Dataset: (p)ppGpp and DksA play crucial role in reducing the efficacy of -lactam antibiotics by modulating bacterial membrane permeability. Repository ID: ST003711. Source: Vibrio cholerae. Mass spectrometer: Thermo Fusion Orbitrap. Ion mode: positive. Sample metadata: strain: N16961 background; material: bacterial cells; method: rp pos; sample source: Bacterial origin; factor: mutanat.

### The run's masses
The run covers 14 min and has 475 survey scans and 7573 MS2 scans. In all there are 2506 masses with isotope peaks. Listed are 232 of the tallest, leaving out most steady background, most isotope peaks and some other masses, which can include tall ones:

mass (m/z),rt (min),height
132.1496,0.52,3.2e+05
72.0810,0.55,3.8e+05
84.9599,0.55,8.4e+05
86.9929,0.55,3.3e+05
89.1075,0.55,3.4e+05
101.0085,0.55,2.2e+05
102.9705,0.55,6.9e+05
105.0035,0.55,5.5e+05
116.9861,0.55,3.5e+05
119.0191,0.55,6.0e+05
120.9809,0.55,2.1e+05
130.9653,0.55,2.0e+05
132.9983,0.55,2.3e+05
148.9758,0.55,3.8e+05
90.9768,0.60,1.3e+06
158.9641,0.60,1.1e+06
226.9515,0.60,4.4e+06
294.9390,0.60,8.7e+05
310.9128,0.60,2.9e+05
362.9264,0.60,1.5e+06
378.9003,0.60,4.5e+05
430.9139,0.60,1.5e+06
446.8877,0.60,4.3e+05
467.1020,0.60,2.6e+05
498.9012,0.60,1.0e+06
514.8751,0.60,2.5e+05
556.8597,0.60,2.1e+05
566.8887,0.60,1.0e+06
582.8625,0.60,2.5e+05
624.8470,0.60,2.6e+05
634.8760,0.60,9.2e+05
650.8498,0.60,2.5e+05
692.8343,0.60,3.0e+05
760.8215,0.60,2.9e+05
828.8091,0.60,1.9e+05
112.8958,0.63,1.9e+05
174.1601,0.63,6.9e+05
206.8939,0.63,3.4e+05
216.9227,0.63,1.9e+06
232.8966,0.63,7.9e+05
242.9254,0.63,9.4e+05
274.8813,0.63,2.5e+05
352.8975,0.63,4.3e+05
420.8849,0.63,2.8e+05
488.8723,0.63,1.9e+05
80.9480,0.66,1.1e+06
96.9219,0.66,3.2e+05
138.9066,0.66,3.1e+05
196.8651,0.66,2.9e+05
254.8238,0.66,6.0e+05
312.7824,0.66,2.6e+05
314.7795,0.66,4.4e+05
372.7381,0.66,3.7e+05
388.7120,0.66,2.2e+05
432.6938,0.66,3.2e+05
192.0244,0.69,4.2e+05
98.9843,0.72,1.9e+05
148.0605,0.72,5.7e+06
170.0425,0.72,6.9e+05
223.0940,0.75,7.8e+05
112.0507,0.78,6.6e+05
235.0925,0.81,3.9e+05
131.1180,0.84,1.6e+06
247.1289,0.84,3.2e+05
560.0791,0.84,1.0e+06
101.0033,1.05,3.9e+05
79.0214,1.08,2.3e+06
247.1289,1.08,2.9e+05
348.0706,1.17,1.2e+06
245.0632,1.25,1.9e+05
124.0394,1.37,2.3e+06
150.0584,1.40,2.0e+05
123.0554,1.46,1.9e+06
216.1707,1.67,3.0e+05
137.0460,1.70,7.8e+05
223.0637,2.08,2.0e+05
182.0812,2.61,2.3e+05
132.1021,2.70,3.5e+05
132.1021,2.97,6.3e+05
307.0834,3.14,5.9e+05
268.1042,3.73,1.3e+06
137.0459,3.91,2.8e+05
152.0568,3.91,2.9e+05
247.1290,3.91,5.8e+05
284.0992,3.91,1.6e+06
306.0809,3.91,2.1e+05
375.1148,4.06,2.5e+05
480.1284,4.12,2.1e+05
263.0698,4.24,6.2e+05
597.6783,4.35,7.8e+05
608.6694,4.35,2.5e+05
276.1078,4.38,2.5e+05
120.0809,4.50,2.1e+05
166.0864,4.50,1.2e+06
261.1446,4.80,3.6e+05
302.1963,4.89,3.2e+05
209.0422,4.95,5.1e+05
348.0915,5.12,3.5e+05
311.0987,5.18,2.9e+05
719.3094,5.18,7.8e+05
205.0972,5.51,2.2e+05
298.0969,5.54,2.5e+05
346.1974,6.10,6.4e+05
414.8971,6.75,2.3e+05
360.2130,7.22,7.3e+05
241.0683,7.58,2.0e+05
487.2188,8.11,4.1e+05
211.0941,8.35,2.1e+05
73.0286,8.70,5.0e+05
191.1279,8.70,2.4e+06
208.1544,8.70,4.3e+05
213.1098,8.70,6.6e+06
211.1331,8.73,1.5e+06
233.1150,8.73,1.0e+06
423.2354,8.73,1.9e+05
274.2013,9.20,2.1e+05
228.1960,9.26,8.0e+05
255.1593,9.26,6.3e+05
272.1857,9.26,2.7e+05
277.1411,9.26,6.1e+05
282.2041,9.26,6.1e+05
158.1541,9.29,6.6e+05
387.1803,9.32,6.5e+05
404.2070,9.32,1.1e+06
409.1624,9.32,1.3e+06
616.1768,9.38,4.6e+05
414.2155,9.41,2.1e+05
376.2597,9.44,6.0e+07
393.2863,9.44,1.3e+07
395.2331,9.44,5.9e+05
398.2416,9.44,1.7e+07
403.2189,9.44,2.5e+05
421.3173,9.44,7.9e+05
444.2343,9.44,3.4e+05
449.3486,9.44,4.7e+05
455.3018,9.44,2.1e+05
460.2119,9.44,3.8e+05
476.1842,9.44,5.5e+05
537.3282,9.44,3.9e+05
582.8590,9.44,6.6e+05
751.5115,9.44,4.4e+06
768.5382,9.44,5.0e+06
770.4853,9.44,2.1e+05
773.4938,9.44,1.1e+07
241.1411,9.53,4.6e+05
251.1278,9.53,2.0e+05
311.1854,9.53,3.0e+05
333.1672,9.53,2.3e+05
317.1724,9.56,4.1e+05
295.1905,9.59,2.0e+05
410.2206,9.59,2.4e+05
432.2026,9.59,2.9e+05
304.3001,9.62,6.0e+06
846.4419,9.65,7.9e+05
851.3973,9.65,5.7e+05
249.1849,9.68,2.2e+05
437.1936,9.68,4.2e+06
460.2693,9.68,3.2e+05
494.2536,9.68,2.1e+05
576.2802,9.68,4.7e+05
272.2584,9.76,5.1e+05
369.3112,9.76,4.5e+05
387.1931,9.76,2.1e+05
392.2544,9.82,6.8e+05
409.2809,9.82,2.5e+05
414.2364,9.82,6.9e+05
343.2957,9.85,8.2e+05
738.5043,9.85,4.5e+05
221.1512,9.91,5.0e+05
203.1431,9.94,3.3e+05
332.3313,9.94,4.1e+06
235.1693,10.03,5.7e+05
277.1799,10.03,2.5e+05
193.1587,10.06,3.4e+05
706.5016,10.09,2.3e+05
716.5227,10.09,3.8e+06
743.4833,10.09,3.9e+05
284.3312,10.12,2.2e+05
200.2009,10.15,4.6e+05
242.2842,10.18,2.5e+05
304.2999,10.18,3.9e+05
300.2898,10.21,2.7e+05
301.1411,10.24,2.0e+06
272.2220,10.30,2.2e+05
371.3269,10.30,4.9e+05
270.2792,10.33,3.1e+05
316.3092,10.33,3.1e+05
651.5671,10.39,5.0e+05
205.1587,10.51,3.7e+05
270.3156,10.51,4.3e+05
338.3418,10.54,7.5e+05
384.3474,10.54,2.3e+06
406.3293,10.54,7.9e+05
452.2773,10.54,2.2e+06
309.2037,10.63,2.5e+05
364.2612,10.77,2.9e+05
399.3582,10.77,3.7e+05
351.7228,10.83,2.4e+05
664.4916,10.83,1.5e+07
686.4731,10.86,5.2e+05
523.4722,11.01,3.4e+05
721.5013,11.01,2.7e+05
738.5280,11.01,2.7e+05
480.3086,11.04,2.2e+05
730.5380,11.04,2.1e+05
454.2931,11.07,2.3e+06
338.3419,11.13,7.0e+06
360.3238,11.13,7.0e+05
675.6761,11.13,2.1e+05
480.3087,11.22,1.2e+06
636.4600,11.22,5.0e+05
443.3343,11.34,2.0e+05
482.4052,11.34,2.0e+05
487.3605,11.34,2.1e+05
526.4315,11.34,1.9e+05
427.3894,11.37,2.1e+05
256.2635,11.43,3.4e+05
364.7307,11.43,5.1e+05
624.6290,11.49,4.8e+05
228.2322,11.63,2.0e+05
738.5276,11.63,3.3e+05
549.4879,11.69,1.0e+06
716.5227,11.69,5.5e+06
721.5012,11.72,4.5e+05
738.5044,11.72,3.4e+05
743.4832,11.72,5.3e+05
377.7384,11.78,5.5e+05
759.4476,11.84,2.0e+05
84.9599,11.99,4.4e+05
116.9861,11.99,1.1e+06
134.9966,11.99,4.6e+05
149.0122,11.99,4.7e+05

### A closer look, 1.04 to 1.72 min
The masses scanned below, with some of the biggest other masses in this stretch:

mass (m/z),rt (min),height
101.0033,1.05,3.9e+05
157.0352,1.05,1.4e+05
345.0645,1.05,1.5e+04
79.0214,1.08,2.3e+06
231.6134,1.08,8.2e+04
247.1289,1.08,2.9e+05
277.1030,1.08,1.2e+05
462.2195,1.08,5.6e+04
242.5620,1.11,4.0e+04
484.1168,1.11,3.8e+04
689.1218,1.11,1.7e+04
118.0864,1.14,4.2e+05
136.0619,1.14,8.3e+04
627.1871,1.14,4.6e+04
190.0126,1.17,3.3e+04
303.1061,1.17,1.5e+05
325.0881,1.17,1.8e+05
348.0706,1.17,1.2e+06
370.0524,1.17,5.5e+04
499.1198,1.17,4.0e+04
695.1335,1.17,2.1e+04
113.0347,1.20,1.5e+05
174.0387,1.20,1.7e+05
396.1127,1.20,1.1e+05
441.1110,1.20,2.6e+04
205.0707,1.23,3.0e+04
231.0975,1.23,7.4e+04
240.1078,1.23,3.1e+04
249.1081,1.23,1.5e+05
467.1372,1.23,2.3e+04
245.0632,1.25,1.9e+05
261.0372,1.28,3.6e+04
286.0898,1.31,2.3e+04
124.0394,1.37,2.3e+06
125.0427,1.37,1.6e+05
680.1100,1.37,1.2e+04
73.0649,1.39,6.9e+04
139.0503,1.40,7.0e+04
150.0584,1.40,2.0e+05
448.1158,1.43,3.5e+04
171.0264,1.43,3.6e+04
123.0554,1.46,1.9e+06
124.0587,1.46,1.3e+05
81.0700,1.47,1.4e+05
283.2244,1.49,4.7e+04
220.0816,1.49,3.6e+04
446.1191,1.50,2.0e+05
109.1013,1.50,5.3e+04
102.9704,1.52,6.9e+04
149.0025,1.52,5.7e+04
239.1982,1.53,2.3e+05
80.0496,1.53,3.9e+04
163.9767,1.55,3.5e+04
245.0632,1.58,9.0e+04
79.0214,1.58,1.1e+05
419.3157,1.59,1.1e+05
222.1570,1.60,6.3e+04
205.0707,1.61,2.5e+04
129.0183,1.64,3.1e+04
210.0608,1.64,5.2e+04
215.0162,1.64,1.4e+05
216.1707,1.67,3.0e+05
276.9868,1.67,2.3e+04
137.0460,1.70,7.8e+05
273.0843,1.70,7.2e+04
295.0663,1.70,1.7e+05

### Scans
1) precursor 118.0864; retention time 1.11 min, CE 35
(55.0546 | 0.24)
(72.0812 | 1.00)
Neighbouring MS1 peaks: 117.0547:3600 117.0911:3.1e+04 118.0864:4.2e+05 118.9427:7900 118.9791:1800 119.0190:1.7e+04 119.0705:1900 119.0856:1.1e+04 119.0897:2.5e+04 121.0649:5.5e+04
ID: Composition C5H12NO2+; not identified further.
Peak assignments: 55.0546 = C4H7+ (CH5NO2 lost) | 72.0812 = C4H10N+ (CH2O2 lost)

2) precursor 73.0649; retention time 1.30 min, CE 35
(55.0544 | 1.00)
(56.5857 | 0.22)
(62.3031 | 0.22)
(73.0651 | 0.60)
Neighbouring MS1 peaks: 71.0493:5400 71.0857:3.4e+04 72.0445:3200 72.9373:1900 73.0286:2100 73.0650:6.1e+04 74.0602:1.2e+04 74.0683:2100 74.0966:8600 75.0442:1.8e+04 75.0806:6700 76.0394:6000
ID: C4H9O+; most likely C4H8O as [M+H]+. No structure assigned. Class: Organooxygen compounds. This scan alone may not settle the call.
Peak assignments: 55.0544 = C4H7+ (H2O lost) | 73.0651 = precursor
Candidates for C4H8O [M+H]+, with the chance of each: Butanone, CCC(C)=O: 42% | 2-methylpropanal, CC(C)C=O: 10% | other: 48%

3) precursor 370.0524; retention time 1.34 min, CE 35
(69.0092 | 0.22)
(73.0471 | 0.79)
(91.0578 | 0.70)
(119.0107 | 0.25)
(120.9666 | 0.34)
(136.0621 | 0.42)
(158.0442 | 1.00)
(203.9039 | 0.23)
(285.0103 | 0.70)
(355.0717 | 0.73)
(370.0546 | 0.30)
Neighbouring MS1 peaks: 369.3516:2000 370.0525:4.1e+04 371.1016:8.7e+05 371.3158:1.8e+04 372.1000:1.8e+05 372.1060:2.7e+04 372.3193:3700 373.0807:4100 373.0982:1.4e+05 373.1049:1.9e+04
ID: [M+Na]+ of C10H14N5O7P; best candidate, uncertain: adenosine 5'-monophosphate, Nc1ncnc2c1ncn2C1OC(COP(=O)(O)O)C(O)C1O.

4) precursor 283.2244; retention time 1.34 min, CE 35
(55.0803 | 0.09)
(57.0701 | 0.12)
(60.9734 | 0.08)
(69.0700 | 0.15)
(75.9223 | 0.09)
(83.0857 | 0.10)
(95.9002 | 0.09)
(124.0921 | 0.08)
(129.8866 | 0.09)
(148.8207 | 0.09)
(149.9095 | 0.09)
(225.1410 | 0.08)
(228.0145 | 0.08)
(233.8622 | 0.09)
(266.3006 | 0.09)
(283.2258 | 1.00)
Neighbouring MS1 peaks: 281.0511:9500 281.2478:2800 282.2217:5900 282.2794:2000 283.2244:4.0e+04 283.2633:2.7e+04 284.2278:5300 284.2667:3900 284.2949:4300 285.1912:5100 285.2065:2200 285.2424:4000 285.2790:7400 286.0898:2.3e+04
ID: Composition C15H32NaO3+; not identified further. This ion alone may not settle the call.

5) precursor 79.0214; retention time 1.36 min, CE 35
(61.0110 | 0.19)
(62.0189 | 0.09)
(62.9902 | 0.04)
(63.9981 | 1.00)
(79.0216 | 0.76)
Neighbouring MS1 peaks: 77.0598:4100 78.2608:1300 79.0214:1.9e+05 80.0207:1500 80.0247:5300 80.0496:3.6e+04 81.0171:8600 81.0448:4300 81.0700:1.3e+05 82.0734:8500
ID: Best structure, with high confidence: Dimethyl sulfoxide, C[S+](C)[O-] (C2H6OS, [M+H]+).
Peak assignments: 61.0110 = C2H5S+ (H2O lost) | 62.9902 = CH3OS+ (CH4 lost) | 79.0216 = precursor
Candidates for C2H6OS [M+H]+, with the chance of each: Dimethyl sulfoxide, C[S+](C)[O-]: 90% | other: 10%

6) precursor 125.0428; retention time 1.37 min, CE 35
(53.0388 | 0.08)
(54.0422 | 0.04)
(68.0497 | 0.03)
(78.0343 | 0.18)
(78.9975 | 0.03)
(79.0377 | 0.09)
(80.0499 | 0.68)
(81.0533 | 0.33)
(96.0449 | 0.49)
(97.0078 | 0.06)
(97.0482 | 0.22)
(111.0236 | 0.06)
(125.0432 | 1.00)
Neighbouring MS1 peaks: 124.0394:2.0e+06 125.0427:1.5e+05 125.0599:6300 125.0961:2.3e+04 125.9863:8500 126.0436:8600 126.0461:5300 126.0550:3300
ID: [M+H]+ of C6H5NO2, probably nicotinic acid, O=C(O)c1cccnc1. The selected precursor is its M+1 isotope peak.

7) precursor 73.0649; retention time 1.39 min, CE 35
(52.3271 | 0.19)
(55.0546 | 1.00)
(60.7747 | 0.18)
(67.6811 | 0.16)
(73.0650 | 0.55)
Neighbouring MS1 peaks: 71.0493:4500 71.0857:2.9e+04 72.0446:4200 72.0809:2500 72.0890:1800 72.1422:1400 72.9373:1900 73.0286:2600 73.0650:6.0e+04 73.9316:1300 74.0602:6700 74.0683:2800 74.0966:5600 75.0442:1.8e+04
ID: Composition C4H9O+; not identified further. This scan alone may not settle the call.
Peak assignments: 55.0546 = C4H7+ (H2O lost) | 73.0650 = precursor
Candidates for C4H8O [M+H]+, with the chance of each: 2-methylpropanal, CC(C)C=O: 13% | Butanone, CCC(C)=O: 7% | Butanal, CCCC=O: 3% | other: 77%

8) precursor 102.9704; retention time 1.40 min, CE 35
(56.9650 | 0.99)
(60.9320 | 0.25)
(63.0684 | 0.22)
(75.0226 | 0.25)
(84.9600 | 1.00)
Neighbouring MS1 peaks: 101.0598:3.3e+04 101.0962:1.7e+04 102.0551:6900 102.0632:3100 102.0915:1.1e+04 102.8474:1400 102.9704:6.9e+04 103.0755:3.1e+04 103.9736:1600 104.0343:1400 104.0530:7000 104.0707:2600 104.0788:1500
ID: Reads as inorganic or metal-containing ion.

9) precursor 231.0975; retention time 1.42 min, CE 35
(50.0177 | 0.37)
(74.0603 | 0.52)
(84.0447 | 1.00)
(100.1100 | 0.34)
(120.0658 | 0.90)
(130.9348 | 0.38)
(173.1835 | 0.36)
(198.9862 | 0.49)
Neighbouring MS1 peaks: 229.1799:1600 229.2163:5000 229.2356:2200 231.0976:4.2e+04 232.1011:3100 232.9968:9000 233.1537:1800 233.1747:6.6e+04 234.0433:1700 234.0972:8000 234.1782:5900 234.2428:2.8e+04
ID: Composition C9H15N2O5+; not identified further. This scan alone may not settle the call.
Peak assignments: 74.0603 = C3H8NO+ (C6H7NO4 lost) | 84.0447 = C4H6NO+ (C5H9NO4 lost) | 120.0658 = C4H10NO3+ (C5H5NO2 lost)
Candidates for C9H14N2O5 [M+H]+, with the chance of each: CC(O)C(NC(=O)C1CCC(=O)N1)C(=O)O: 11% | other: 89%

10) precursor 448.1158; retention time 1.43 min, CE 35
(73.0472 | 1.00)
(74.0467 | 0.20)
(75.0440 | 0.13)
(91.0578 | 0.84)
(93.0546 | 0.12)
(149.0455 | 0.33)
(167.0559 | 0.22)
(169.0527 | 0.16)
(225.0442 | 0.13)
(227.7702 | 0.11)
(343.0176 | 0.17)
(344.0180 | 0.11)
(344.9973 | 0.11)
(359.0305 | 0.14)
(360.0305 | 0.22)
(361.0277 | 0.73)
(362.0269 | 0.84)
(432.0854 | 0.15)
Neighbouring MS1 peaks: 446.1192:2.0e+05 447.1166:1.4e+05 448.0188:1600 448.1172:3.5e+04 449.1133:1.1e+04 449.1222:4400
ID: Reads as metal adduct ion.

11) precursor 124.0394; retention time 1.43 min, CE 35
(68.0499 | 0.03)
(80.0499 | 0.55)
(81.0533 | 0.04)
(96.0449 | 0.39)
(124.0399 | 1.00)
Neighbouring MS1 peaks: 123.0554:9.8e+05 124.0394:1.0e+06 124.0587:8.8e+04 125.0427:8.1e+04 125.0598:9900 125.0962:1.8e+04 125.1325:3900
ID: [M+H]+ of C6H5NO2, probably nicotinic acid, O=C(O)c1cccnc1.
Peak assignments: 68.0499 = C4H6N+ (C2O2 lost) | 80.0499 = C5H6N+ (CO2 lost) | 96.0449 = C5H6NO+ (CO lost) | 124.0399 = precursor
Candidates for C6H5NO2 [M+H]+, with the chance of each: nicotinic acid, O=C(O)c1cccnc1: 74% | Isonicotinic acid, O=C(O)c1ccncc1: 7% | 1,4-dihydrofuro[3,4-b]pyrrol-6-one, O=C1OCc2cc[nH]c21: 3% | other: 16%

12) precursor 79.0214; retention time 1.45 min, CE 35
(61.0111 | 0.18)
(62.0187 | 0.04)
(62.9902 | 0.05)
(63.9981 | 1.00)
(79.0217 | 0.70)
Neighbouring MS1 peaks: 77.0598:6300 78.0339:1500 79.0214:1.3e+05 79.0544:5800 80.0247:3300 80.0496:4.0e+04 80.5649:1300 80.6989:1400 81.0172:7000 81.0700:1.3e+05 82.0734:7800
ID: [M+H]+ of C2H6OS, probably Dimethyl sulfoxide, C[S+](C)[O-]. This scan alone may not settle the call.
Peak assignments: 61.0111 = C2H5S+ (H2O lost) | 62.9902 = CH3OS+ (CH4 lost) | 79.0217 = precursor
Candidates for C2H6OS [M+H]+, with the chance of each: Dimethyl sulfoxide, C[S+](C)[O-]: 84% | other: 16%

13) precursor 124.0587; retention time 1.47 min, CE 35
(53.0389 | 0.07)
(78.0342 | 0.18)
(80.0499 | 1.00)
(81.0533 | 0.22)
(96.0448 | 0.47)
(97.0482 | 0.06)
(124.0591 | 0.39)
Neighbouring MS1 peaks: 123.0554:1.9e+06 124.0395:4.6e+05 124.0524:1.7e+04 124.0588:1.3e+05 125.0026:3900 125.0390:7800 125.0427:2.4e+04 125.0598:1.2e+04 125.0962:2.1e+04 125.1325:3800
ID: [M+H]+ of C6H6N2O, probably Nicotinamide, NC(=O)c1cccnc1. The selected precursor is its M+1 isotope peak. The spectrum may be mixed.

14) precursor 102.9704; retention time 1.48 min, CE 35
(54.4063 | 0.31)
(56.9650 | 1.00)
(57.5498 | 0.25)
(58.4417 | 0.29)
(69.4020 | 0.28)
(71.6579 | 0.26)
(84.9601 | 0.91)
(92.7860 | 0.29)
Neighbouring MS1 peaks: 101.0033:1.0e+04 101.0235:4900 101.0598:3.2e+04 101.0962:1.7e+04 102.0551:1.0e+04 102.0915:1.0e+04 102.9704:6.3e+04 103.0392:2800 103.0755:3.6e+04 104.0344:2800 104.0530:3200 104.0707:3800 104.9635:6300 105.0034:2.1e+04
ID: Reads as inorganic or metal-containing ion.

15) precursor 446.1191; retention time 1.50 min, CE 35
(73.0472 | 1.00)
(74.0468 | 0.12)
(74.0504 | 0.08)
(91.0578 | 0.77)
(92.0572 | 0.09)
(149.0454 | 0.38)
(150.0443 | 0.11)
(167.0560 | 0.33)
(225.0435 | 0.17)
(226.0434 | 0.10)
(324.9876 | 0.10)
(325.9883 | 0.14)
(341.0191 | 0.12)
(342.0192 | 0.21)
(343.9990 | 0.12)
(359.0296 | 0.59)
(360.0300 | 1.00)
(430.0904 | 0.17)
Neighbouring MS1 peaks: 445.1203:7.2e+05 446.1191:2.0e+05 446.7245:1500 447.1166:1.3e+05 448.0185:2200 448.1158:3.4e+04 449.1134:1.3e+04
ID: Reads as siloxane background ion.

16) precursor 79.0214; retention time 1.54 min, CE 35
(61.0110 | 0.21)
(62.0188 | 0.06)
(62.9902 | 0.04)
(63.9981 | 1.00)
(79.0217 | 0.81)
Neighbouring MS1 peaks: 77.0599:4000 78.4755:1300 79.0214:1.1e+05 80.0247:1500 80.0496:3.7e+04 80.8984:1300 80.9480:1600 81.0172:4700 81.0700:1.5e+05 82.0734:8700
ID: Best structure, with high confidence: Dimethyl sulfoxide, C[S+](C)[O-] (C2H6OS, [M+H]+).
Peak assignments: 61.0110 = C2H5S+ (H2O lost) | 62.9902 = CH3OS+ (CH4 lost) | 79.0217 = precursor
Candidates for C2H6OS [M+H]+, with the chance of each: Dimethyl sulfoxide, C[S+](C)[O-]: 90% | other: 10%

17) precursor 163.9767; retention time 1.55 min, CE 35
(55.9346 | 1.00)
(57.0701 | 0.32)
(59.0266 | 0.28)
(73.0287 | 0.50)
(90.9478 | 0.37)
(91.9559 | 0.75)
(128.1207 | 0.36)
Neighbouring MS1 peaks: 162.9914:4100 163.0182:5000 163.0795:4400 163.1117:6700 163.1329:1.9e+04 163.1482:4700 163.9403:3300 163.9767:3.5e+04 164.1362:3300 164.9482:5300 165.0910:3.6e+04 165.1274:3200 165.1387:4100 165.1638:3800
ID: Reads as inorganic or metal-containing ion.

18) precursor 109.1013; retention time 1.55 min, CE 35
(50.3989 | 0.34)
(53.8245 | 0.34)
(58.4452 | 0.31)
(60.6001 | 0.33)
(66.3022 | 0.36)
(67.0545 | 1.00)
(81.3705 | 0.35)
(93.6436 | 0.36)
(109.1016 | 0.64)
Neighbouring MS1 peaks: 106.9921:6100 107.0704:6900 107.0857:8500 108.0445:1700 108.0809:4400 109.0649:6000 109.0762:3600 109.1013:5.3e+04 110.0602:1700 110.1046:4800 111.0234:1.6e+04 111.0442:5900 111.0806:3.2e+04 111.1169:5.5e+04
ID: Composition C8H13+; not identified further. This scan alone may not settle the call. Some main peaks are unassigned, so the spectrum may be mixed.

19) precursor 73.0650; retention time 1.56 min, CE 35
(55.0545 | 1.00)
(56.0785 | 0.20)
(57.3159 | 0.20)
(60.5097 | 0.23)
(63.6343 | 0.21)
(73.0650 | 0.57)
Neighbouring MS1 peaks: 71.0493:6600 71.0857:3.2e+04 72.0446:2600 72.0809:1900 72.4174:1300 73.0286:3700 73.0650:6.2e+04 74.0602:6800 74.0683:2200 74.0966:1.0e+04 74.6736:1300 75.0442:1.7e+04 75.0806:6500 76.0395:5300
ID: Ion formula probably C4H9O+.
Peak assignments: 55.0545 = C4H7+ (H2O lost) | 73.0650 = precursor
Candidates for C4H8O [M+H]+, with the chance of each: 2-methylpropanal, CC(C)C=O: 14% | Butanone, CCC(C)=O: 7% | other: 79%

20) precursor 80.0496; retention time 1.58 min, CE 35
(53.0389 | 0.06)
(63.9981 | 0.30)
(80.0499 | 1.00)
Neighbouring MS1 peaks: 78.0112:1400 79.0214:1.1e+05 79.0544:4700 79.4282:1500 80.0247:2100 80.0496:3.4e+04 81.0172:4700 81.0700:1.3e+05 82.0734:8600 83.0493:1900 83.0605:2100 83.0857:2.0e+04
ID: Ion formula probably C5H6N+. Possibly formed in the source.

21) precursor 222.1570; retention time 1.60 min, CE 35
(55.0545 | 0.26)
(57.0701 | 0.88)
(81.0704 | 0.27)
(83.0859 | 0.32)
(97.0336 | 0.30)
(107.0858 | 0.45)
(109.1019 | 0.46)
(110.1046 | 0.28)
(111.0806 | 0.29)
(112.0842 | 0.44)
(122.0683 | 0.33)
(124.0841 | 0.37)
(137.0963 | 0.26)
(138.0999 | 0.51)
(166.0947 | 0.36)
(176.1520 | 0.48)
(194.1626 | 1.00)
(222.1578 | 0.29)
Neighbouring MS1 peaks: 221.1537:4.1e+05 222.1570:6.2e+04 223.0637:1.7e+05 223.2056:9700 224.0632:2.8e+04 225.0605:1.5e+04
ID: Composition C14H21O2+; not identified further. The selected precursor is its M+1 isotope peak.

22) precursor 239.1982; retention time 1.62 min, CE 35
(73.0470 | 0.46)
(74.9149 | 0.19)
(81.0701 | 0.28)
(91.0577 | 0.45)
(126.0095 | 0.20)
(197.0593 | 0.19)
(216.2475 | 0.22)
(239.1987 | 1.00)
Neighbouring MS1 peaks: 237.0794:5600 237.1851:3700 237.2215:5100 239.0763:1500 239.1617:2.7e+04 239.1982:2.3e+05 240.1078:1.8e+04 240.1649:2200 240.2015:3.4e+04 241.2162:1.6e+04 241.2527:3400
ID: Reads as siloxane background ion. This scan alone may not settle the call.

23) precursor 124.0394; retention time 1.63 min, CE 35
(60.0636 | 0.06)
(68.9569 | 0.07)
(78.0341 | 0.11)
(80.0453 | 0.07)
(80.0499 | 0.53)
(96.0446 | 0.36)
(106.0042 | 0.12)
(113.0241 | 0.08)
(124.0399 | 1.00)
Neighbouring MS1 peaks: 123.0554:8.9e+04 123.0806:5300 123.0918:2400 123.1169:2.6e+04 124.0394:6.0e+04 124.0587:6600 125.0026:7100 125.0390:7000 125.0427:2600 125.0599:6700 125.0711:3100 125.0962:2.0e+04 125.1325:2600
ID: [M+H]+ of C6H5NO2, probably nicotinic acid, O=C(O)c1cccnc1.
Peak assignments: 78.0341 = C5H4N+ (CH2O2 lost) | 80.0499 = C5H6N+ (CO2 lost) | 96.0446 = C5H6NO+ (CO lost) | 124.0399 = precursor
Candidates for C6H5NO2 [M+H]+, with the chance of each: nicotinic acid, O=C(O)c1cccnc1: 71% | Isonicotinic acid, O=C(O)c1ccncc1: 7% | 1,4-dihydrofuro[3,4-b]pyrrol-6-one, O=C1OCc2cc[nH]c21: 3% | other: 19%

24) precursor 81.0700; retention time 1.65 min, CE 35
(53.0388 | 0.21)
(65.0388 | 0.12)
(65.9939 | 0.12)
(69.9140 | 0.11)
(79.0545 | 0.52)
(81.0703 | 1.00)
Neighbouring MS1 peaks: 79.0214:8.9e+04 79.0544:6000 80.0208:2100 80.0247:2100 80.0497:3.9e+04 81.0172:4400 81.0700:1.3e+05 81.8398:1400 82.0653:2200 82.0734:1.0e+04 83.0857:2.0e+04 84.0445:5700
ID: Composition C6H9+; not identified further.

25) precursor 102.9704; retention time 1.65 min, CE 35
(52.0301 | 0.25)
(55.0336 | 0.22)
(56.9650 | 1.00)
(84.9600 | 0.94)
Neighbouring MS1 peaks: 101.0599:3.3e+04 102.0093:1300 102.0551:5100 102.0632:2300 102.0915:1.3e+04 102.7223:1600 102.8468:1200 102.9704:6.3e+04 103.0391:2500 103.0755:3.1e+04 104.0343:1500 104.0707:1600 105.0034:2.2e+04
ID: Reads as inorganic or metal-containing ion.

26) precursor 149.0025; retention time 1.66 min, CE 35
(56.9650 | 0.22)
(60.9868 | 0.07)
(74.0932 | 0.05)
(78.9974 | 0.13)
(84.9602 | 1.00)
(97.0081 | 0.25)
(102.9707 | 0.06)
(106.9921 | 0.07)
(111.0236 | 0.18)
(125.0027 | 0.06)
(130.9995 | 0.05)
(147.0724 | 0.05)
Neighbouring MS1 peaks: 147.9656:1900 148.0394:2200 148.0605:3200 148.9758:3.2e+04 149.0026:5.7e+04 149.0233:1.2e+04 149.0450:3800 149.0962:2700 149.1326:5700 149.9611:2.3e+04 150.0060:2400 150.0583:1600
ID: Probably not a sample metabolite as such: calcium adduct ion, CaC5H5N2O+. The spectrum may be mixed.

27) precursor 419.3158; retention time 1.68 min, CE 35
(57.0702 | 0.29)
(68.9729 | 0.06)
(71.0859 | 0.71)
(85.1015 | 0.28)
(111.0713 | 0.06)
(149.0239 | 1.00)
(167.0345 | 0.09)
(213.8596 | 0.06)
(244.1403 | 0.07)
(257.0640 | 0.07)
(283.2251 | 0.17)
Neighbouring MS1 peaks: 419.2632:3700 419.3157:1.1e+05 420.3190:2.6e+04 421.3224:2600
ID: Tentative formulas, best first: C26H43O4+ 0.86. If right, neutral C26H42O4, [M+H]+. Under C26H43O4+: fragments: 167.0345 C8H7O4+, 149.0239 C8H5O3+, 85.1015 C6H13+, 71.0859 C5H11+, 57.0702 C4H9+. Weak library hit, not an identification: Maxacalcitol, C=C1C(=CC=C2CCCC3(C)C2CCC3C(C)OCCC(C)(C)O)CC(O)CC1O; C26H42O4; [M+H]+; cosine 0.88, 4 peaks.

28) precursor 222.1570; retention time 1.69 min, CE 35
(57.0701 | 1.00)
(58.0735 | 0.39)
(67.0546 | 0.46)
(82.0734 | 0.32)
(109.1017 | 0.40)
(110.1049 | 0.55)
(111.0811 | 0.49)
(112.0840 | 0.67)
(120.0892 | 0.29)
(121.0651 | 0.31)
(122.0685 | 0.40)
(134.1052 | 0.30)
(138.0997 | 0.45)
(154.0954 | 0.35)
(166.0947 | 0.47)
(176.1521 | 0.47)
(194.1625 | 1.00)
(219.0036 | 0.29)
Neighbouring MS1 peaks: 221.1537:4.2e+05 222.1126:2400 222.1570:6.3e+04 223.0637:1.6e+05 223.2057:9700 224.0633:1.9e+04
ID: Composition C14H21O2+; not identified further. The selected precursor is its M+1 isotope peak.

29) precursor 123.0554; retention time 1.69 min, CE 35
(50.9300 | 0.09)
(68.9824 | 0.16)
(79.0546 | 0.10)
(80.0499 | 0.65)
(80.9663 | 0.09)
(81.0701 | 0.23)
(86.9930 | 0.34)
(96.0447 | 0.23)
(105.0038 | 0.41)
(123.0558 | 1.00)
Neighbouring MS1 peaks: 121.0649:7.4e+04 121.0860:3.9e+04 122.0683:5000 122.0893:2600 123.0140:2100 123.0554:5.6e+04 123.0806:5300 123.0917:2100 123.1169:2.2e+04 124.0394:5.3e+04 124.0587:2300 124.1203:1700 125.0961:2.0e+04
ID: [M+H]+ of C6H6N2O, probably Nicotinamide, NC(=O)c1cccnc1.

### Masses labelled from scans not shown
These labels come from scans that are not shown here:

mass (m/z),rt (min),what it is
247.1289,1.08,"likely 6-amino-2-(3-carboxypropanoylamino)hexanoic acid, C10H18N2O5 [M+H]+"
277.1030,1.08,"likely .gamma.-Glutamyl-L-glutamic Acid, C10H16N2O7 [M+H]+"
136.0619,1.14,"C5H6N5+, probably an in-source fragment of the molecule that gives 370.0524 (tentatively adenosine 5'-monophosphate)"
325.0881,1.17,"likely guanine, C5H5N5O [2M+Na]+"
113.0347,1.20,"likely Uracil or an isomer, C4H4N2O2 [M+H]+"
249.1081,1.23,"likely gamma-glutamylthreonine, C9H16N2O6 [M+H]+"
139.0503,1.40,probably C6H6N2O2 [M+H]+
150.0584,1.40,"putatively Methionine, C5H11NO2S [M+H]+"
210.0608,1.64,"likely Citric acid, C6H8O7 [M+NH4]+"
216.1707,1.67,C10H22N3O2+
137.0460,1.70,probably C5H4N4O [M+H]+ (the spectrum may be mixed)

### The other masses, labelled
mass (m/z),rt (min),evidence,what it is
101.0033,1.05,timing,"probably [M+Na]+ of the molecule that gives 79.0214 (Dimethyl sulfoxide), usually a lab contaminant"
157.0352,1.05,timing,"probably [2M+H]+ of the molecule that gives 79.0214 (Dimethyl sulfoxide), usually a lab contaminant"
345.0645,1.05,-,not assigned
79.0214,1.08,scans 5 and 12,"Dimethyl sulfoxide, C2H6OS [M+H]+, usually a lab contaminant"
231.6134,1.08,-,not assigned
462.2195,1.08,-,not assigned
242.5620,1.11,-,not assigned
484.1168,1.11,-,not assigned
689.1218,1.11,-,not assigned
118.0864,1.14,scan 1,C5H12NO2+
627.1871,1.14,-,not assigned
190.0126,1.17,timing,probably [M+K]+ of the molecule that gives 325.0881 (likely guanine)
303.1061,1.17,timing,probably [2M+H]+ of the molecule that gives 325.0881 (likely guanine)
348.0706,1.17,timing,probably [M+H]+ of the molecule that gives 370.0524 (tentatively adenosine 5'-monophosphate)
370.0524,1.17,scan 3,"tentatively adenosine 5'-monophosphate, C10H14N5O7P [M+Na]+"
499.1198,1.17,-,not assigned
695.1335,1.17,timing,probably [2M+H]+ of the molecule that gives 370.0524 (tentatively adenosine 5'-monophosphate)
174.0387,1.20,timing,probably [M+Na]+ of the molecule that gives 325.0881 (likely guanine)
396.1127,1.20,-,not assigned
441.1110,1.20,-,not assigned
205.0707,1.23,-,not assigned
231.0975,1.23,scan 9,probably C9H15N2O5+
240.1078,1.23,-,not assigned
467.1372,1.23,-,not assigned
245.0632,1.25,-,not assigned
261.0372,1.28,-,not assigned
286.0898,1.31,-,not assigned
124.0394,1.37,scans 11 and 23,"likely nicotinic acid, C6H5NO2 [M+H]+"
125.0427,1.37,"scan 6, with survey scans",probably an isotope peak of 124.0394
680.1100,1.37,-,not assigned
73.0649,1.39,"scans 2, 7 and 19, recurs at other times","probably C4H8O [M+H]+ (perhaps background, or a peak's tail)"
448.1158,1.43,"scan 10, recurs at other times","probably a metal adduct ion (perhaps background, or a peak's tail)"
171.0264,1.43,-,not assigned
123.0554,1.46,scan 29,"likely Nicotinamide, C6H6N2O [M+H]+"
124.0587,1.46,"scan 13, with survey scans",probably an isotope peak of 123.0554
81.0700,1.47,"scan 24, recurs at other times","probably C6H9+ (perhaps background, or a peak's tail)"
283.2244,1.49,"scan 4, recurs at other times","probably C15H32NaO3+ (perhaps background, or a peak's tail)"
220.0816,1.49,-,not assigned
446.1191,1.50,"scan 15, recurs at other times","probably a siloxane background ion (perhaps background, or a peak's tail)"
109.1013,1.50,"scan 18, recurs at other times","probably C8H13+ (the spectrum may be mixed) (perhaps background, or a peak's tail)"
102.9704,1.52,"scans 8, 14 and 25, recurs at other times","probably an inorganic or metal-containing ion (perhaps background, or a peak's tail)"
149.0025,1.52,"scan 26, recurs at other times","probably a calcium adduct ion (perhaps background, or a peak's tail)"
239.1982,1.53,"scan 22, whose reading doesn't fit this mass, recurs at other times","not assigned (perhaps background, or a peak's tail)"
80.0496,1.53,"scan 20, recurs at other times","tentatively C5H6N+ (perhaps background, or a peak's tail)"
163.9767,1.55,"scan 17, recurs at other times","probably an inorganic or metal-containing ion (perhaps background, or a peak's tail)"
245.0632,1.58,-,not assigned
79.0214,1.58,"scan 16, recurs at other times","Dimethyl sulfoxide, C2H6OS [M+H]+, usually a lab contaminant (perhaps background, or a peak's tail)"
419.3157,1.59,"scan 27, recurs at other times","not assigned (perhaps background, or a peak's tail)"
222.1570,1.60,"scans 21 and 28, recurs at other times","perhaps an isotope peak of C14H21O2+ (perhaps background, or a peak's tail)"
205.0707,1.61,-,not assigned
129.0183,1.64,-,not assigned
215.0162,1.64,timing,probably [M+Na]+ of the molecule that gives 210.0608 (likely Citric acid)
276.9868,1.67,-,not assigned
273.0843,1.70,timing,probably [2M+H]+ of the molecule that gives 137.0460 (C5H4N4O)
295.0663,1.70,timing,probably [2M+Na]+ of the molecule that gives 137.0460 (C5H4N4O)

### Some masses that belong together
- At 1.08 min, 3 masses probably come from one molecule, Dimethyl sulfoxide (C2H6OS), usually a lab contaminant: 79.0214 [M+H]+, 101.0033 [M+Na]+ and 157.0352 [2M+H]+.
- At 1.17 min, 4 masses probably come from one molecule, likely guanine (C5H5N5O): 325.0881 [2M+Na]+, 174.0387 [M+Na]+, 190.0126 [M+K]+ and 303.1061 [2M+H]+.
- At 1.17 min, 4 masses probably come from one molecule, tentatively adenosine 5'-monophosphate (C10H14N5O7P): 370.0524 [M+Na]+, 348.0706 [M+H]+, 695.1335 [2M+H]+ and 136.0619 fragment.
- At 1.64 min, 2 masses probably come from one molecule, likely Citric acid (C6H8O7): 210.0608 [M+NH4]+ and 215.0162 [M+Na]+.
- At 1.70 min, 3 masses probably come from one molecule, C5H4N4O: 137.0460 [M+H]+, 273.0843 [2M+H]+ and 295.0663 [2M+Na]+.